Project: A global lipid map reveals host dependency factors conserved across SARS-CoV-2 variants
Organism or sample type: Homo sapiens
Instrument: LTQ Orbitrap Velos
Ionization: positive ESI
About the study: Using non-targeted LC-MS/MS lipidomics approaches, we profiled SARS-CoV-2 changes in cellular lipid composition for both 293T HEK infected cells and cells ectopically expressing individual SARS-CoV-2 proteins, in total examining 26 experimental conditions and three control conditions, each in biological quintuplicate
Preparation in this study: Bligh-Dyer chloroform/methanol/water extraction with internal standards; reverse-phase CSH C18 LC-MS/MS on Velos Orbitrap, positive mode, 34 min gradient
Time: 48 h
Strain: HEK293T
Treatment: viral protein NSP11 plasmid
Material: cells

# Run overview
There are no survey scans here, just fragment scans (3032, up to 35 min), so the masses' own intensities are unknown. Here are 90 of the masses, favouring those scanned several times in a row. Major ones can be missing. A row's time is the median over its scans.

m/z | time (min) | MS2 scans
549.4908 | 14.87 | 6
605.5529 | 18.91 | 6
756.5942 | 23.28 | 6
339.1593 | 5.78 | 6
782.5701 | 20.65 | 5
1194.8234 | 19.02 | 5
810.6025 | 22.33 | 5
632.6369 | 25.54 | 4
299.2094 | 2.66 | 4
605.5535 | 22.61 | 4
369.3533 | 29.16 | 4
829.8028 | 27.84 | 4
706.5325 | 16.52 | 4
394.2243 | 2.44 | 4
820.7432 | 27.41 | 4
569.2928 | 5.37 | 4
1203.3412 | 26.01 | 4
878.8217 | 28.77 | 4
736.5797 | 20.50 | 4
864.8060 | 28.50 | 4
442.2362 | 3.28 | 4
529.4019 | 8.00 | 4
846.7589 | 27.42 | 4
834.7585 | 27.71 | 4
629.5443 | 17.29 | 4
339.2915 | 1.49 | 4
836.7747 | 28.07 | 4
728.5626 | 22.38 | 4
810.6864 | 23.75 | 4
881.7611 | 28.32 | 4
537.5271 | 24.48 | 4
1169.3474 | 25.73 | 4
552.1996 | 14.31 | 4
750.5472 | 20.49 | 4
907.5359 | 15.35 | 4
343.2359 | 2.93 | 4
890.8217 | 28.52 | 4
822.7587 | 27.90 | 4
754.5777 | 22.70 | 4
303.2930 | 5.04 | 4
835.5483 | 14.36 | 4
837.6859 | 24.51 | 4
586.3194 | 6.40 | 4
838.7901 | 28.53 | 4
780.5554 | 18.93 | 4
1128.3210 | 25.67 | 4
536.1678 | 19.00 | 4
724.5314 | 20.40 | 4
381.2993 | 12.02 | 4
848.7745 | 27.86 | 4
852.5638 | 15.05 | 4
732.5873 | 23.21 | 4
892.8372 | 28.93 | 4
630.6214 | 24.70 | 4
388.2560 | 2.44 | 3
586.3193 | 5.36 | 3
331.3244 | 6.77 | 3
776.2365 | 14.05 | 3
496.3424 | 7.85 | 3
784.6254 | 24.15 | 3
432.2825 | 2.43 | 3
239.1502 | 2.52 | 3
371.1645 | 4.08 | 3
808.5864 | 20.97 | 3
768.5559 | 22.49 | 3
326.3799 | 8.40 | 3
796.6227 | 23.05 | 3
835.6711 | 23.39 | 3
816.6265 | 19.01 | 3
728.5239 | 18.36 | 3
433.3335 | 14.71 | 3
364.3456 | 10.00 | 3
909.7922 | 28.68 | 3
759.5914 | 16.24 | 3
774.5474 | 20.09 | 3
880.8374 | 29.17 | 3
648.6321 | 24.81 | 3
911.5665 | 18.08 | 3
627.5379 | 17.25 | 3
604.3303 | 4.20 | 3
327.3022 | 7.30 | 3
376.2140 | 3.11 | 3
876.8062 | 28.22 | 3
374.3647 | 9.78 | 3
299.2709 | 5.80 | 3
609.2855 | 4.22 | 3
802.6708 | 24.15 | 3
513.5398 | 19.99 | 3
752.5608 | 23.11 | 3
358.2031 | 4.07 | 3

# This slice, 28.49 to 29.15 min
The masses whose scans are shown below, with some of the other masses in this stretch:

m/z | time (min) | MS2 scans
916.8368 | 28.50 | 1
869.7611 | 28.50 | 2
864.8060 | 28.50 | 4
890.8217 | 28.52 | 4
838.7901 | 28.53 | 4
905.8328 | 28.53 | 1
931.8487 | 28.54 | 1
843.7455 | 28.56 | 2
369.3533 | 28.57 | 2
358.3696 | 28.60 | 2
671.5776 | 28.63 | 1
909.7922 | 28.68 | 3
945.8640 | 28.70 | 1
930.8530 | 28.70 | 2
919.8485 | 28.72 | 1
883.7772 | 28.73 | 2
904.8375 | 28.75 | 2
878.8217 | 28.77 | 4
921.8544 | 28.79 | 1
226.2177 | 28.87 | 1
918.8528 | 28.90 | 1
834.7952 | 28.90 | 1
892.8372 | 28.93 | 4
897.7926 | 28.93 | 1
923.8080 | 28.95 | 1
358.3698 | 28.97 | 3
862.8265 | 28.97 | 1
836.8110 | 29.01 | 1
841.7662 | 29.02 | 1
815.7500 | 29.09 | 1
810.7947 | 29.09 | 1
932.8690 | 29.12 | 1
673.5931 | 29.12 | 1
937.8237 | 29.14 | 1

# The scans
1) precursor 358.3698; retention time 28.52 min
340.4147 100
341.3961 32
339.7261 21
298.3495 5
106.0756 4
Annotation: Best ion formula, uncertain: C22H48NO2+.

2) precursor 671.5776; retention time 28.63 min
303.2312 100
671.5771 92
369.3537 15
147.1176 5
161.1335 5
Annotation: Tentatively the lipid CE 18:2 (C45H76O2, [M+Na]+).
Annotated peaks: 671.5771 = C45H76NaO2+ (precursor); 369.3537 = C27H45+; 303.2312 = C18H32NaO2+; 161.1335 = C12H17+; 147.1176 = C11H15+

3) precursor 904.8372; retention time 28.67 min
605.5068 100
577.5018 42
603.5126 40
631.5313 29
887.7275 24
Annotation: Best ion formula, uncertain: C57H110NO6+.

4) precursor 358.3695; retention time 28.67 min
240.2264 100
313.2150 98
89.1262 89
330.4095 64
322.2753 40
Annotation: Best ion formula, uncertain: C22H48NO2+.

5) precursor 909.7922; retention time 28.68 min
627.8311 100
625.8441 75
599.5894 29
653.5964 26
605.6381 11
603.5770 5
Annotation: The ion is C57H106NaO6+. A better scan would help confirm this. Some main peaks are unassigned, so the spectrum may be mixed.

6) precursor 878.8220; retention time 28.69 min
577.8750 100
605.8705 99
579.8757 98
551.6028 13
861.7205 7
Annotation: Best ion formula, uncertain: C55H108NO6+. Some main peaks are unassigned, so the spectrum may be mixed.

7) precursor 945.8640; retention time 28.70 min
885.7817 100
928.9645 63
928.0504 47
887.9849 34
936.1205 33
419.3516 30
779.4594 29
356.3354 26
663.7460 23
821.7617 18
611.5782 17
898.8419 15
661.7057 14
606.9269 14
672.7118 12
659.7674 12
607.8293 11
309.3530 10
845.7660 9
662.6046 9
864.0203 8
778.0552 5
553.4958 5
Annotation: Best ion formula, uncertain: C59H113N2O6+. This ion alone may not settle the call.

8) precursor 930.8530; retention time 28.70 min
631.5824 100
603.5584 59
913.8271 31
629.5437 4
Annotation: The ion is C59H112NO6+.

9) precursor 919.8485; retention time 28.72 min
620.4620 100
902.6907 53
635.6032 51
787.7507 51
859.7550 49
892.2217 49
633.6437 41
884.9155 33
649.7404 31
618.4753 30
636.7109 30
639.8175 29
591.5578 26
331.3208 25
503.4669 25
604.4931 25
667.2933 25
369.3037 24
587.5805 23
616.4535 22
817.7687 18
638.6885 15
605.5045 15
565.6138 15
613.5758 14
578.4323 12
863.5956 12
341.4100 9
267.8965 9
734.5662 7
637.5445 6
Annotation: Best ion formula, uncertain: C57H111N2O6+. This ion alone may not settle the call.

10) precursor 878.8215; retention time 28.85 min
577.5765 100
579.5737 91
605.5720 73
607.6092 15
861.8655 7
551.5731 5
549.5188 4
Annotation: Best ion formula, uncertain: C55H108NO6+. A better scan would help confirm this.

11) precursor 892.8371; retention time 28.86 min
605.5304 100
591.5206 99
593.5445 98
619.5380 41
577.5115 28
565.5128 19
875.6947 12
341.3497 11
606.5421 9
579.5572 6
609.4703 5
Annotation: Best ion formula, uncertain: C56H110NO6+. A better scan would help confirm this.

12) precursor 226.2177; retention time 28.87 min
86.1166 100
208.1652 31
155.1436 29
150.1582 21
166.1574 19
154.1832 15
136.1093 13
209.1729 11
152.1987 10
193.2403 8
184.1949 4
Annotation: Best ion formula, uncertain: C14H28NO+. A better scan would help confirm this. Some main peaks are unassigned, so the spectrum may be mixed.

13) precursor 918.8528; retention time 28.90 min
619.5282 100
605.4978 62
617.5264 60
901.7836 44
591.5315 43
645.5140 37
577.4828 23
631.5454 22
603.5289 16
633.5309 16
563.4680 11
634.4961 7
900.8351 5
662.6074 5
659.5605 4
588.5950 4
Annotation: Best ion formula, uncertain: C58H112NO6+.

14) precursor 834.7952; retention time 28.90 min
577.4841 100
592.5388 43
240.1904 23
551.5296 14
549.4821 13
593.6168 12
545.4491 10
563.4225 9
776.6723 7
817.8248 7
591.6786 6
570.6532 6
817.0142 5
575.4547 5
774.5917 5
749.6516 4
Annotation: The ion is C53H104NO5+. A better scan would help confirm this. Some main peaks are unassigned, so the spectrum may be mixed.

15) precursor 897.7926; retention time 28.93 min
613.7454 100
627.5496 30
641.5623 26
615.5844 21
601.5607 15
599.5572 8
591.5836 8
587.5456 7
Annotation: Best ion formula, uncertain: C56H106NaO6+. This ion alone may not settle the call.

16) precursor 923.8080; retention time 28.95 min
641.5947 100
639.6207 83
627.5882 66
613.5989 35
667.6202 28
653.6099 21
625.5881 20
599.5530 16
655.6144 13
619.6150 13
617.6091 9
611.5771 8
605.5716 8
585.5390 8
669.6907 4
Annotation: Best ion formula, uncertain: C58H108NaO6+. This ion alone may not settle the call.

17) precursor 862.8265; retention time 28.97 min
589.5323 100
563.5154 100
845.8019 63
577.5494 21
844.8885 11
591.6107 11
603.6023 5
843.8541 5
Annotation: Best ion formula, uncertain: C55H108NO5+. Some main peaks are unassigned, so the spectrum may be mixed.

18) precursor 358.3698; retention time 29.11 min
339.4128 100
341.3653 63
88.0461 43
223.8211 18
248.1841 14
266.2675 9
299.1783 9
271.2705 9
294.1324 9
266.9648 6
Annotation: Best ion formula, uncertain: C22H48NO2+.

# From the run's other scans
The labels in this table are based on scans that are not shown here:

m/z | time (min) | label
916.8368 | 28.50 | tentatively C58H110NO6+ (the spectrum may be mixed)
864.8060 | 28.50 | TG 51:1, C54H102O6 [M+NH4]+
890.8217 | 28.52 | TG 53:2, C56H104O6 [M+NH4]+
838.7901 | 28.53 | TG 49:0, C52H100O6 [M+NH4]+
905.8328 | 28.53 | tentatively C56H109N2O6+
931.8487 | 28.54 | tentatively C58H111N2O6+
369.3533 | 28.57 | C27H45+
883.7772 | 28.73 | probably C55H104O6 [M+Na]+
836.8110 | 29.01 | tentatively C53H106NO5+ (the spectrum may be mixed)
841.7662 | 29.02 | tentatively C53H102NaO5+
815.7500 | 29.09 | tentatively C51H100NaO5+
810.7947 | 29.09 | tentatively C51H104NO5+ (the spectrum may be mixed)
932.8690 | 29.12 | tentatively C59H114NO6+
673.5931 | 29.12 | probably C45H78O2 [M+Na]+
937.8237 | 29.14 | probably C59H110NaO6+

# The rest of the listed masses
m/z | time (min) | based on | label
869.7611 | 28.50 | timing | probably [M+Na]+ of the molecule that gives 864.8060 (TG 51:1)
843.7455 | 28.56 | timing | probably [M+Na]+ of the molecule that gives 838.7901 (TG 49:0)
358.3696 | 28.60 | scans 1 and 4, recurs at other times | tentatively C22H48NO2+ (perhaps background, or a peak's tail)
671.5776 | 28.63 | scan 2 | tentatively CE 18:2, C45H76O2 [M+Na]+
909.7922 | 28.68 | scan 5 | probably C57H106NaO6+ (the spectrum may be mixed)
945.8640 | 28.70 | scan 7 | tentatively C59H113N2O6+
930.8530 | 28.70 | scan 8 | probably C59H112NO6+
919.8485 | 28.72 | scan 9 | tentatively C57H111N2O6+
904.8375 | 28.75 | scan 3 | tentatively C57H110NO6+
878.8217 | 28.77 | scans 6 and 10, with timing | probably [M+NH4]+ of the molecule that gives 883.7772 (C55H104O6)
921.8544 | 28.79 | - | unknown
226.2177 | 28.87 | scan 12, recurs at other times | tentatively C14H28NO+ (the spectrum may be mixed) (perhaps background, or a peak's tail)
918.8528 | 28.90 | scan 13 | tentatively C58H112NO6+
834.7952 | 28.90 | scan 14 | probably C53H104NO5+ (the spectrum may be mixed)
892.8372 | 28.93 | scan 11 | tentatively C56H110NO6+
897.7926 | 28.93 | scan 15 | tentatively C56H106NaO6+
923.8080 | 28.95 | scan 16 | tentatively C58H108NaO6+
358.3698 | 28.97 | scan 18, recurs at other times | tentatively C22H48NO2+ (perhaps background, or a peak's tail)
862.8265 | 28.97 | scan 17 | tentatively C55H108NO5+ (the spectrum may be mixed)

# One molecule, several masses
- At 28.50 min, 2 masses probably come from one molecule, TG 51:1 (C54H102O6): 864.8060 [M+NH4]+ and 869.7611 [M+Na]+.
- At 28.53 min, 2 masses probably come from one molecule, TG 49:0 (C52H100O6): 838.7901 [M+NH4]+ and 843.7455 [M+Na]+.
- At 28.73 min, 2 masses probably come from one molecule, C55H104O6: 883.7772 [M+Na]+ and 878.8217 [M+NH4]+.